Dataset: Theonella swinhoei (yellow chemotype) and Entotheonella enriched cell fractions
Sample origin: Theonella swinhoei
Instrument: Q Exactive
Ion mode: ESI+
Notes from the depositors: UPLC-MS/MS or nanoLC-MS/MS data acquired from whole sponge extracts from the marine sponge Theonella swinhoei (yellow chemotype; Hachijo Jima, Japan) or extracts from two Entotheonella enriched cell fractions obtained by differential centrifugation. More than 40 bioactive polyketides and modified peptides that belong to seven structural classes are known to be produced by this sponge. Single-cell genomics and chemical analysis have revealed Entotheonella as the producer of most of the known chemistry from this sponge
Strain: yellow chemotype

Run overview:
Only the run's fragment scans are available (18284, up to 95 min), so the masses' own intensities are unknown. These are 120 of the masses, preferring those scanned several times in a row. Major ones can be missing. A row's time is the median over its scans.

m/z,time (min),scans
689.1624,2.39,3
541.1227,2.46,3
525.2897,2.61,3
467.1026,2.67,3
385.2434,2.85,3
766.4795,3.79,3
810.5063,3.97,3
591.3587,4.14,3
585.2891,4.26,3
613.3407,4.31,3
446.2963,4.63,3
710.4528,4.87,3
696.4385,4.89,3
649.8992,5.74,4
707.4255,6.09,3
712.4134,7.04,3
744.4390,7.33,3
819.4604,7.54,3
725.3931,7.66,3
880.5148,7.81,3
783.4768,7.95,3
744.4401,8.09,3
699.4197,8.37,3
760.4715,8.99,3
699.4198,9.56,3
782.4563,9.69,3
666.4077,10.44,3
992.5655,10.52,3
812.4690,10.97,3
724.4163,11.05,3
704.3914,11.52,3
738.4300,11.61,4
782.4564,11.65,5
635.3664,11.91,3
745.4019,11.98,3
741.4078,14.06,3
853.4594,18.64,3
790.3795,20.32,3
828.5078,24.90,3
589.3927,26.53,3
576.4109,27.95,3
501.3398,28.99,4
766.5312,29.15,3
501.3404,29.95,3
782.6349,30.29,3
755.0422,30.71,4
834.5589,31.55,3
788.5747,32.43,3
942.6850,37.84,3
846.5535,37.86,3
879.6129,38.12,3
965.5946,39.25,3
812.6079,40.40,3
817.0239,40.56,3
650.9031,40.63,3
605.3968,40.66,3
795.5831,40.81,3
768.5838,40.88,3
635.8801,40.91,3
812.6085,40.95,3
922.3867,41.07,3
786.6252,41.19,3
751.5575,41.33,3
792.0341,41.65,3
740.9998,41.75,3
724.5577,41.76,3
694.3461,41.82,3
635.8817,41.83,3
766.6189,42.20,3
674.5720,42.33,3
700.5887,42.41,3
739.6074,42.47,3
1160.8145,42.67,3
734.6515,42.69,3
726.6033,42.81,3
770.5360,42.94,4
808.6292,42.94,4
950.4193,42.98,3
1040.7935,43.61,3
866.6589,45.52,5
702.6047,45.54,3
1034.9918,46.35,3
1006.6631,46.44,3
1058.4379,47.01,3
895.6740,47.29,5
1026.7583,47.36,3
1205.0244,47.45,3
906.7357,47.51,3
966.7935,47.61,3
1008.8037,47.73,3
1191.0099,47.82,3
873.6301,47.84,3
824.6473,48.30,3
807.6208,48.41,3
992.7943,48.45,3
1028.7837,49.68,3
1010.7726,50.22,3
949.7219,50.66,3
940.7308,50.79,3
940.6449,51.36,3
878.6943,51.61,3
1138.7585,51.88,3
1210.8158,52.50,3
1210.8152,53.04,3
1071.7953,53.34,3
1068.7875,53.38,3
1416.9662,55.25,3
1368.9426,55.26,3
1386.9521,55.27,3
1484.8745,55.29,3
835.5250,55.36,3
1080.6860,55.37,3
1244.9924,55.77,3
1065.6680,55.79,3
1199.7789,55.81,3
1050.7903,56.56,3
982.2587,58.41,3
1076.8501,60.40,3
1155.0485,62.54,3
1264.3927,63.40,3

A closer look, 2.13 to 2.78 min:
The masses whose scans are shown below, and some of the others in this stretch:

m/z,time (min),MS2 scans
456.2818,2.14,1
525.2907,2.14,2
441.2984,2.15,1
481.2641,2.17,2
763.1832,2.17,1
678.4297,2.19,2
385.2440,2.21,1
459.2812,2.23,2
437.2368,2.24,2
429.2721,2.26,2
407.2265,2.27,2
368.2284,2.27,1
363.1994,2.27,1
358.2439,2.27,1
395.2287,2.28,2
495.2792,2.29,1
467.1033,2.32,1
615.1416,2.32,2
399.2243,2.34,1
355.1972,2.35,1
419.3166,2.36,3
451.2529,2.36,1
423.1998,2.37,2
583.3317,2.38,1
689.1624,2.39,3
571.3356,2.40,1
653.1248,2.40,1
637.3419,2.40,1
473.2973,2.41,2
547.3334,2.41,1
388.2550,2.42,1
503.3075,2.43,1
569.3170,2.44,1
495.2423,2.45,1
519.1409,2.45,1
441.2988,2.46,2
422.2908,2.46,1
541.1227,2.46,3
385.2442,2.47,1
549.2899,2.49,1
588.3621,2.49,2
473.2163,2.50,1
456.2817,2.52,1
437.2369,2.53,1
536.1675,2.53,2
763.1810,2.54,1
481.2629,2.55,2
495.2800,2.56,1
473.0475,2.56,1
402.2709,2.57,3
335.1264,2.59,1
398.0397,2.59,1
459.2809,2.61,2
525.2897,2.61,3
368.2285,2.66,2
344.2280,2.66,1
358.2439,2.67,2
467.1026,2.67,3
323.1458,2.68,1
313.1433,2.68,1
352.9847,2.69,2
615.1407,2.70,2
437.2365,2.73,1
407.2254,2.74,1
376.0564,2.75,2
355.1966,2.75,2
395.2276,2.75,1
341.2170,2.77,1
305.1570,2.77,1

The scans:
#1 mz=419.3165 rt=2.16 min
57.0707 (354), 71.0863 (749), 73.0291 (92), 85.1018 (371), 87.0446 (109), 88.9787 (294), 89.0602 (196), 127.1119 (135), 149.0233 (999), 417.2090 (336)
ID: Small ions: 89.0602 C4H9O2+, 87.0446 C4H7O2+, 85.1018 C6H13+, 73.0291 C3H5O2+, 71.0863 C5H11+, 57.0707 C4H9+. Possible markers: 89.0602 (polyethylene glycol unit). Candidate ion formulas, none certain: C26H43O4+ 0.36.

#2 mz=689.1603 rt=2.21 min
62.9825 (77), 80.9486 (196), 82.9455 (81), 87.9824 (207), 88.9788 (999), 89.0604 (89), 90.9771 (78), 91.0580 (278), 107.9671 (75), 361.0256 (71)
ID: Small ions: 89.0604 C4H9O2+.

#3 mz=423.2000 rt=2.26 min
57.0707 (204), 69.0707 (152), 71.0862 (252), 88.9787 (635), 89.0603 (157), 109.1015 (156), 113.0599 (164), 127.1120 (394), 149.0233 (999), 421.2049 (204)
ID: Ion C17H36KO9+, likely [M+K]+ of C17H36O9; structure open. Another ion of the same compound would help confirm this. (p = 0.82).
Annotated peaks: 57.0707 = C4H9+; 69.0707 = C5H9+; 71.0862 = C5H11+; 88.9787 = C4H2K+; 89.0603 = C4H9O2+; 109.1015 = C8H13+; 113.0599 = C6H9O2+; 127.1120 = C8H15O+

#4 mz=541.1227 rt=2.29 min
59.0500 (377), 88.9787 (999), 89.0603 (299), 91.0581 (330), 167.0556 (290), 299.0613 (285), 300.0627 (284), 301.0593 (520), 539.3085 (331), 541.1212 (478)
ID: Small ions: 89.0603 C4H9O2+, 59.0500 C3H7O+. Possible markers: 89.0603 (polyethylene glycol unit).

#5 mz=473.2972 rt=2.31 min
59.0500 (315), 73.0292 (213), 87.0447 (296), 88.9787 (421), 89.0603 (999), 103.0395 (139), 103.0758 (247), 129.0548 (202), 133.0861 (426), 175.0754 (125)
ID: Ion formula probably C21H45O11+. Another ion of the same compound would help confirm this. (p = 0.72).
Annotated peaks: 59.0500 = C3H7O+; 73.0292 = C3H5O2+; 87.0447 = C4H7O2+; 89.0603 = C4H9O2+; 103.0395 = C4H7O3+; 103.0758 = C5H11O2+; 129.0548 = C6H9O3+; 175.0754 = C11H11O2+

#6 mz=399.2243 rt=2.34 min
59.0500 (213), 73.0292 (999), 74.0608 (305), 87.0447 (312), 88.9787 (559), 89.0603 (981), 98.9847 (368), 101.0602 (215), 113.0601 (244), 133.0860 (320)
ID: Small ions: 89.0603 C4H9O2+, 87.0447 C4H7O2+, 74.0608 C3H8NO+, 73.0292 C3H5O2+, 59.0500 C3H7O+. Possible markers: 89.0603 (polyethylene glycol unit).

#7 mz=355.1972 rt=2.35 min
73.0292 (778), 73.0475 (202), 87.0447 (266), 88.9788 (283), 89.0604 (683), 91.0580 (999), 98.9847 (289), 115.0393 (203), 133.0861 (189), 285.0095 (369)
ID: Ion formula probably C15H31O9+. The call may need more than this one scan. (p = 0.55).
Annotated peaks: 73.0292 = C3H5O2+; 87.0447 = C4H7O2+; 89.0604 = C4H9O2+; 115.0393 = C5H7O3+
Structure candidates for C15H30O9 [M+H]+, most likely first: O=COCCOCCOCCOCCOCCOCCOCCO (in silico), p=0.07; O=C(O)CCOCCOCCOCCOCCOCCOCCO, p=0.04; something else, p=0.89

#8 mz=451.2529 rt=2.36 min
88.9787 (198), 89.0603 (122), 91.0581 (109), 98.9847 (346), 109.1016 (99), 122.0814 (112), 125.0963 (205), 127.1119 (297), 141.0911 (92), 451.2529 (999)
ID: Small ions: 122.0814 C4H12NO3+, 89.0603 C4H9O2+. Possible markers: 89.0603 (polyethylene glycol unit).

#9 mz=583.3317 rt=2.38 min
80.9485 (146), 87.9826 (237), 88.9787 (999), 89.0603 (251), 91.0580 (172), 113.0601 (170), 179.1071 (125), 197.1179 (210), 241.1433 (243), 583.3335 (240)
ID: Small ions: 89.0603 C4H9O2+. Possible markers: 89.0603 (polyethylene glycol unit).

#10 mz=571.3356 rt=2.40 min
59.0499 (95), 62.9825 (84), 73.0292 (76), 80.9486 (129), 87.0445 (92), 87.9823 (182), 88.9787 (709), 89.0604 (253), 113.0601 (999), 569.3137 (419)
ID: Small ions: 89.0604 C4H9O2+, 87.0445 C4H7O2+, 73.0292 C3H5O2+, 59.0499 C3H7O+. Possible markers: 89.0604 (polyethylene glycol unit).

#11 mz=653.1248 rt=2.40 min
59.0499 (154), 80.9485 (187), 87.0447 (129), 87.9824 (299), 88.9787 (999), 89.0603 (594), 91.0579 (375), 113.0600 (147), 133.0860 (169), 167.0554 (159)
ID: Small ions: 89.0603 C4H9O2+, 87.0447 C4H7O2+, 59.0499 C3H7O+. Possible markers: 89.0603 (polyethylene glycol unit).

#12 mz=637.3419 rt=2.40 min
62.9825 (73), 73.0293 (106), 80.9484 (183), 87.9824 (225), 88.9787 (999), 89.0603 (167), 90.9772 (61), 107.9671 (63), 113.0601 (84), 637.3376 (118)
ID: Small ions: 89.0603 C4H9O2+, 73.0293 C3H5O2+. Possible markers: 89.0603 (polyethylene glycol unit).

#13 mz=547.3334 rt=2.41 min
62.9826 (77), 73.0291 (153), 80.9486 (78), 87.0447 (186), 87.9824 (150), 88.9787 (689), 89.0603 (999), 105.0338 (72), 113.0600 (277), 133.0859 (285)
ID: Small ions: 89.0603 C4H9O2+, 87.0447 C4H7O2+, 73.0291 C3H5O2+. Possible markers: 89.0603 (polyethylene glycol unit).

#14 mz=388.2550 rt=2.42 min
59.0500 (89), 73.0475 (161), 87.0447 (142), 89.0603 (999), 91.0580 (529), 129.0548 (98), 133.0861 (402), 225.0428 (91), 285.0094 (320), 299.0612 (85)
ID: Tentatively Octaethylene glycol, OCCOCCOCCOCCOCCOCCOCCOCCO or a related isomer (C16H34O9, [M+NH4]+). (p = 0.67).
Annotated peaks: 59.0500 = C3H7O+; 87.0447 = C4H7O2+; 89.0603 = C4H9O2+; 129.0548 = C6H9O3+
Structure candidates for C16H34O9 [M+NH4]+, most likely first: Octaethylene glycol, OCCOCCOCCOCCOCCOCCOCCOCCO, p=0.29; something else, p=0.71

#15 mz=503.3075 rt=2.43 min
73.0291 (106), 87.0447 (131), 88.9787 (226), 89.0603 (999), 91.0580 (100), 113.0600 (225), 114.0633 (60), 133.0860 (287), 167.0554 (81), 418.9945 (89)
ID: Tentatively undecaethylene glycol, OCCOCCOCCOCCOCCOCCOCCOCCOCCOCCOCCO or a related isomer (C22H46O12, [M+H]+). (p = 0.59).
Annotated peaks: 73.0291 = C3H5O2+; 87.0447 = C4H7O2+; 89.0603 = C4H9O2+; 113.0600 = C6H9O2+; 167.0554 = C5H11O6+
Structure candidates for C22H46O12 [M+H]+, most likely first: undecaethylene glycol, OCCOCCOCCOCCOCCOCCOCCOCCOCCOCCOCCO, p=0.27; something else, p=0.73

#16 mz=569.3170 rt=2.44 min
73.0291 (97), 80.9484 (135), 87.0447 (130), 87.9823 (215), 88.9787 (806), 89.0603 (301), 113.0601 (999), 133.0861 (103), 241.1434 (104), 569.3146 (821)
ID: Ion formula probably C26H49O13+. (p = 0.56).
Annotated peaks: 73.0291 = C3H5O2+; 87.0447 = C4H7O2+; 89.0603 = C4H9O2+; 113.0601 = C6H9O2+; 241.1434 = C13H21O4+; 569.3146 = precursor

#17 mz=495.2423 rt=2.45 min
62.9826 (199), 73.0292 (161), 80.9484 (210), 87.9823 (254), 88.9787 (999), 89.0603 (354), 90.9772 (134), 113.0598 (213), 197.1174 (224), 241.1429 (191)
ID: Small ions: 89.0603 C4H9O2+, 73.0292 C3H5O2+. Possible markers: 89.0603 (polyethylene glycol unit).

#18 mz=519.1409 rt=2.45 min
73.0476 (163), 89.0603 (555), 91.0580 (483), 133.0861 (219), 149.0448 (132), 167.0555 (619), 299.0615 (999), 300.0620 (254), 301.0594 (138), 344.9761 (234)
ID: Reads as siloxane background ion. (p = 0.95)

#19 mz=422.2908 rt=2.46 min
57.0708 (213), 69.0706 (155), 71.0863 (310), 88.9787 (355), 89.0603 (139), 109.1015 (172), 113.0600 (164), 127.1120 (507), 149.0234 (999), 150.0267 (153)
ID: Ion C24H40NO5+, likely [M+NH4]+ of C24H36O5; structure open. (p = 0.93).
Annotated peaks: 57.0708 = C4H9+; 69.0706 = C5H9+; 71.0863 = C5H11+; 109.1015 = C8H13+; 113.0600 = C6H9O2+; 127.1120 = C8H15O+

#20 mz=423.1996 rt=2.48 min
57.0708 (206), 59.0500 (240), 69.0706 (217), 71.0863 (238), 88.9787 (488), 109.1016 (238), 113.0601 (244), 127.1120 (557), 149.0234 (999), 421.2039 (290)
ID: Small ions: 71.0863 C5H11+, 69.0706 C5H9+, 59.0500 C3H7O+, 57.0708 C4H9+.

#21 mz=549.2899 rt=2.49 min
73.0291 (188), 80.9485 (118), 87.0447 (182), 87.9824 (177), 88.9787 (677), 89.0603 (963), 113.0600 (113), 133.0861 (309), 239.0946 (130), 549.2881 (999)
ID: Ion formula probably C24H46NaO12+. Another ion of the same compound would help confirm this. (p = 0.73).
Annotated peaks: 73.0291 = C3H5O2+; 87.0447 = C4H7O2+; 89.0603 = C4H9O2+; 113.0600 = C6H9O2+; 239.0946 = C12H15O5+; 549.2881 = precursor

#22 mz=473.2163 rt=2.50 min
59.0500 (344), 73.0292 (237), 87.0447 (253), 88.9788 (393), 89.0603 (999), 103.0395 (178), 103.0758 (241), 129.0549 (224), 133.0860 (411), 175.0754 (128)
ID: Small ions: 89.0603 C4H9O2+, 87.0447 C4H7O2+, 73.0292 C3H5O2+, 59.0500 C3H7O+. Possible markers: 89.0603 (polyethylene glycol unit).

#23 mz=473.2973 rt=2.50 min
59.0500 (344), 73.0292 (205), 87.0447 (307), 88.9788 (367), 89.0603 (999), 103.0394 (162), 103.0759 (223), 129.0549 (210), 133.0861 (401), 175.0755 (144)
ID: Ion formula probably C21H45O11+. Another ion of the same compound would help confirm this. (p = 0.75).
Annotated peaks: 59.0500 = C3H7O+; 73.0292 = C3H5O2+; 87.0447 = C4H7O2+; 89.0603 = C4H9O2+; 103.0394 = C4H7O3+; 103.0759 = C5H11O2+; 129.0549 = C6H9O3+; 175.0755 = C11H11O2+

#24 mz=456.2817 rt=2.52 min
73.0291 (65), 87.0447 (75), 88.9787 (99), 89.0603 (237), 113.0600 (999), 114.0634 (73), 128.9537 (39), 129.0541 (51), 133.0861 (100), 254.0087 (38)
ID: Tentatively C=C(C)C(=O)OCCOCCOCCOCCOCCOCCOCCOCCO or a related isomer (C20H38O10, [M+NH4]+). (p = 0.50).
Annotated peaks: 73.0291 = C3H5O2+; 87.0447 = C4H7O2+; 89.0603 = C4H9O2+; 113.0600 = C6H9O2+; 129.0541 = C6H9O3+
Structure candidates for C20H38O10 [M+NH4]+, most likely first: C=C(C)C(=O)OCCOCCOCCOCCOCCOCCOCCOCCO, p=0.36; C#COCCOCCOCCOCCOCCOCCOCCOCCOCCO, p=0.04; something else, p=0.60

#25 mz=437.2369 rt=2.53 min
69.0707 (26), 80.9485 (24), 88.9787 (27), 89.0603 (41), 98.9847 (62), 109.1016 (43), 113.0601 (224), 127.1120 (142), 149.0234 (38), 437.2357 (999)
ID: Small ions: 89.0603 C4H9O2+, 69.0707 C5H9+. Possible markers: 89.0603 (polyethylene glycol unit).

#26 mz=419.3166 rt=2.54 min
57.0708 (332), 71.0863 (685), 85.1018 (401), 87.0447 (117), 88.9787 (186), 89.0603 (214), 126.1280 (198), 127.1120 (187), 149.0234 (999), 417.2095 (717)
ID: Ion C26H43O4+, likely [M+H]+ of C26H42O4; structure open. (p = 0.90).
Annotated peaks: 57.0708 = C4H9+; 71.0863 = C5H11+; 85.1018 = C6H13+; 87.0447 = C4H7O2+; 127.1120 = C8H15O+
Structure candidates for C26H42O4 [M+H]+, most likely first: Maxacalcitol, C=C1C(=CC=C2CCCC3(C)C2CCC3C(C)OCCC(C)(C)O)CC(O)CC1O, p=0.24; bis(4,5-dimethylheptyl) benzene-1,2-dicarboxylate, CCC(C)C(C)CCCOC(=O)c1ccccc1C(=O)OCCCC(C)C(C)CC, p=0.06; Diisononyl phthalate, CC(C)CCCCCCOC(=O)c1ccccc1C(=O)OCCCCCCC(C)C, p=0.05; Octyl decyl phthalate, CCCCCCCCCCOC(=O)c1ccccc1C(=O)OCCCCCCCC, p=0.04; bis(4,6-dimethylheptyl) benzene-1,2-dicarboxylate, CC(C)CC(C)CCCOC(=O)c1ccccc1C(=O)OCCCC(C)CC(C)C, p=0.04; something else, p=0.57

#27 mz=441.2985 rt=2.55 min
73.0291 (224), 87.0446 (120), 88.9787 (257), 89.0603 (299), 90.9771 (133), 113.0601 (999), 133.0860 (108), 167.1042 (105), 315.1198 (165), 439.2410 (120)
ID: Ion C26H42NaO4+, likely [M+Na]+ of C26H42O4; structure open. Another ion of the same compound would help confirm this. (p = 0.84).
Annotated peaks: 73.0291 = C3H5O2+; 87.0446 = C4H7O2+; 113.0601 = C6H9O2+; 167.1042 = C8H16NaO2+

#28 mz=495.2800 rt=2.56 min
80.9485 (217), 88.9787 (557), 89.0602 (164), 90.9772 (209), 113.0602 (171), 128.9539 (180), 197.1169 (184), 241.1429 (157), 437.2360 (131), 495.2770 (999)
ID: Small ions: 89.0602 C4H9O2+. Possible markers: 89.0602 (polyethylene glycol unit).

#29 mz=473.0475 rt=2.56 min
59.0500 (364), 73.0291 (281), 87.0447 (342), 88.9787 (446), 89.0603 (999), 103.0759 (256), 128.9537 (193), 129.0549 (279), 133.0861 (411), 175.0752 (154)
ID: Ion formula probably C20H18KO11+. (p = 0.54).
Annotated peaks: 59.0500 = C3H7O+; 73.0291 = C3H5O2+; 87.0447 = C4H7O2+; 88.9787 = C4H2K+; 89.0603 = C4H9O2+; 103.0759 = C5H11O2+; 129.0549 = C6H9O3+; 175.0752 = C11H11O2+

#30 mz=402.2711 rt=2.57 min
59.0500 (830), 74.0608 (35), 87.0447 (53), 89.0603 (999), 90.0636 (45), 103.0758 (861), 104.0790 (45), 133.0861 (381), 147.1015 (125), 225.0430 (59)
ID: [M+NH4]+ of C17H36O9; best candidate, uncertain: COCCOCCOCCOCCOCCOCCOCCOCCO. (p = 0.57). Likely class: Organooxygen compounds.
Annotated peaks: 59.0500 = C3H7O+; 87.0447 = C4H7O2+; 89.0603 = C4H9O2+; 103.0758 = C5H11O2+; 147.1015 = C7H15O3+
Structure candidates for C17H36O9 [M+NH4]+, most likely first: COCCOCCOCCOCCOCCOCCOCCOCCO, p=0.57; something else, p=0.43

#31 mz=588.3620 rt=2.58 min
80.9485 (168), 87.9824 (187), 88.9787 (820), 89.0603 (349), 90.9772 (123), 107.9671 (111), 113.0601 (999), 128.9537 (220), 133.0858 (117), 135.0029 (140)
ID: Small ions: 89.0603 C4H9O2+. Possible markers: 89.0603 (polyethylene glycol unit).

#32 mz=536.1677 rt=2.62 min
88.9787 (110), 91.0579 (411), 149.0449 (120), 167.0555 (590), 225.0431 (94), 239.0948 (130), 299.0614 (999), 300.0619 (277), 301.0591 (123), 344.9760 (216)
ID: Reads as siloxane background ion. (p = 0.95)

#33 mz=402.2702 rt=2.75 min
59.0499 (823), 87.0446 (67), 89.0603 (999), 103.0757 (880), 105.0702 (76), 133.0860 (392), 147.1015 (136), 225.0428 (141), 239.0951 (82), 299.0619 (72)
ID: [M+NH4]+ of C17H36O9; best candidate, uncertain: COCCOCCOCCOCCOCCOCCOCCOCCO. (p = 0.57).
Annotated peaks: 59.0499 = C3H7O+; 87.0446 = C4H7O2+; 89.0603 = C4H9O2+; 103.0757 = C5H11O2+; 105.0702 = C8H9+; 147.1015 = C7H15O3+
Structure candidates for C17H36O9 [M+NH4]+, most likely first: COCCOCCOCCOCCOCCOCCOCCOCCO, p=0.57; something else, p=0.43

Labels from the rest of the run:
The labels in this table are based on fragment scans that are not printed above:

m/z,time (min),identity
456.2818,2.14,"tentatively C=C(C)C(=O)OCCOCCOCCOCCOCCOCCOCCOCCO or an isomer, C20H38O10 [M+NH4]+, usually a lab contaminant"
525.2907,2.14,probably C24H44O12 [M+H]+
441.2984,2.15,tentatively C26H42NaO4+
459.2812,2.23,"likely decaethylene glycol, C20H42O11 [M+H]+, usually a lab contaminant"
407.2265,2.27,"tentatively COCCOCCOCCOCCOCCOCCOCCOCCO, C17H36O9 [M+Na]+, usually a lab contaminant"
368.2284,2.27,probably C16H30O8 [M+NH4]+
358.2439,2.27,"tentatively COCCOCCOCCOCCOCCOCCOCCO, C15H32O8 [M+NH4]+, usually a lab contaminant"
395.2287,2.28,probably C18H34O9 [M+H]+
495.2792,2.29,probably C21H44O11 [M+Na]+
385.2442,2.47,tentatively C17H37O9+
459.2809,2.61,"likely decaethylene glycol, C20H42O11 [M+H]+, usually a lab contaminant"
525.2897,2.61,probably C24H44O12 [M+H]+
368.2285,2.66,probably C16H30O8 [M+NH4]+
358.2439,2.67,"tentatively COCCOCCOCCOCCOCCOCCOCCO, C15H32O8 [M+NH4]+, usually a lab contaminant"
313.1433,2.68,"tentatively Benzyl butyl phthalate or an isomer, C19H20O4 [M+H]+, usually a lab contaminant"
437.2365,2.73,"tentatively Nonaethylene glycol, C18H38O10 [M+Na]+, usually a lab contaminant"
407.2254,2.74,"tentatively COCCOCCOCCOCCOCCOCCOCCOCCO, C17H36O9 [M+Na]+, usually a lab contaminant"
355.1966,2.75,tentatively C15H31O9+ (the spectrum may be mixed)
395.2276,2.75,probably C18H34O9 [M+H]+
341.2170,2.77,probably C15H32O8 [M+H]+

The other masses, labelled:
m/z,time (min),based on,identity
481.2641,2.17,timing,"probably [M+Na]+ of the molecule that gives 459.2812 (likely decaethylene glycol), usually a lab contaminant"
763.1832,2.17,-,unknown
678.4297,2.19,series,"probably an ethoxylated polymer, one of a series with steps of C2H4O"
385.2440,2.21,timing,"probably [M+H]+ of the molecule that gives 407.2265 (tentatively COCCOCCOCCOCCOCCOCCOCCOCCO), usually a lab contaminant"
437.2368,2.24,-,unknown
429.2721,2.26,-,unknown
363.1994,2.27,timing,"probably [M+Na]+ of the molecule that gives 358.2439 (tentatively COCCOCCOCCOCCOCCOCCOCCO), usually a lab contaminant"
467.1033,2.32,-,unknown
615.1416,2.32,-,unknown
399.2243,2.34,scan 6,unknown
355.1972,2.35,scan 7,tentatively C15H31O9+
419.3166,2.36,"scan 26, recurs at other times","probably C26H42O4 [M+H]+ (perhaps background, or a peak's tail)"
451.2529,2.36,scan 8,unknown
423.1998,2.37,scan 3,probably C17H36O9 [M+K]+
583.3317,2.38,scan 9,unknown
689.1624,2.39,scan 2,unknown
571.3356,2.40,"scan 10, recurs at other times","unknown (perhaps background, or a peak's tail)"
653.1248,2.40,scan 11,unknown
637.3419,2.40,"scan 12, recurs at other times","unknown (perhaps background, or a peak's tail)"
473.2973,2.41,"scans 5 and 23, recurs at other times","tentatively C21H45O11+ (perhaps background, or a peak's tail)"
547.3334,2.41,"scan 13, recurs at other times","unknown (perhaps background, or a peak's tail)"
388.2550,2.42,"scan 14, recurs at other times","tentatively Octaethylene glycol or an isomer, C16H34O9 [M+NH4]+, usually a lab contaminant (perhaps background, or a peak's tail)"
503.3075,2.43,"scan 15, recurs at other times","tentatively undecaethylene glycol or an isomer, C22H46O12 [M+H]+, usually a lab contaminant (perhaps background, or a peak's tail)"
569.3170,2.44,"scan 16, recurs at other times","tentatively C26H49O13+ (perhaps background, or a peak's tail)"
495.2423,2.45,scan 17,unknown
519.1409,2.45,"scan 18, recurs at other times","probably a siloxane background ion (perhaps background, or a peak's tail)"
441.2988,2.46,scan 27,probably C26H42O4 [M+Na]+
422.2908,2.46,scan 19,probably C24H36O5 [M+NH4]+
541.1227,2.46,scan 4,unknown
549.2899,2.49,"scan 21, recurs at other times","tentatively C24H46NaO12+ (perhaps background, or a peak's tail)"
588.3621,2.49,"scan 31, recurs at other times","unknown (perhaps background, or a peak's tail)"
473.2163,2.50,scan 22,unknown
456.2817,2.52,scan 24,"tentatively C=C(C)C(=O)OCCOCCOCCOCCOCCOCCOCCOCCO or an isomer, C20H38O10 [M+NH4]+, usually a lab contaminant"
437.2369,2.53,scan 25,unknown
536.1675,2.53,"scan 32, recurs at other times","probably a siloxane background ion (perhaps background, or a peak's tail)"
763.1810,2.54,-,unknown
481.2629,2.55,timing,"probably [M+Na]+ of the molecule that gives 459.2809 (likely decaethylene glycol), usually a lab contaminant"
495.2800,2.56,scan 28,unknown
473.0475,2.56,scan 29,tentatively C20H18KO11+
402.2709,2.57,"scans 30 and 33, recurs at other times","tentatively COCCOCCOCCOCCOCCOCCOCCOCCO, C17H36O9 [M+NH4]+, usually a lab contaminant (perhaps background, or a peak's tail)"
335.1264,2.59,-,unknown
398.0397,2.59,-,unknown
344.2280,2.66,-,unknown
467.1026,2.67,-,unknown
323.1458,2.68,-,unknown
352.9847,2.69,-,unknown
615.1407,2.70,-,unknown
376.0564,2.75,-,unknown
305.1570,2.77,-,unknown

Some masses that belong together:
- At 2.23 min, 2 masses probably come from one molecule, likely decaethylene glycol (C20H42O11), usually a lab contaminant: 459.2812 [M+H]+ and 481.2641 [M+Na]+.
- At 2.27 min, 2 masses probably come from one molecule, tentatively COCCOCCOCCOCCOCCOCCOCCOCCO (C17H36O9), usually a lab contaminant: 407.2265 [M+Na]+ and 385.2440 [M+H]+.
- At 2.27 min, 2 masses probably come from one molecule, tentatively COCCOCCOCCOCCOCCOCCOCCO (C15H32O8), usually a lab contaminant: 358.2439 [M+NH4]+ and 363.1994 [M+Na]+.
- At 2.61 min, 2 masses probably come from one molecule, likely decaethylene glycol (C20H42O11), usually a lab contaminant: 459.2809 [M+H]+ and 481.2629 [M+Na]+.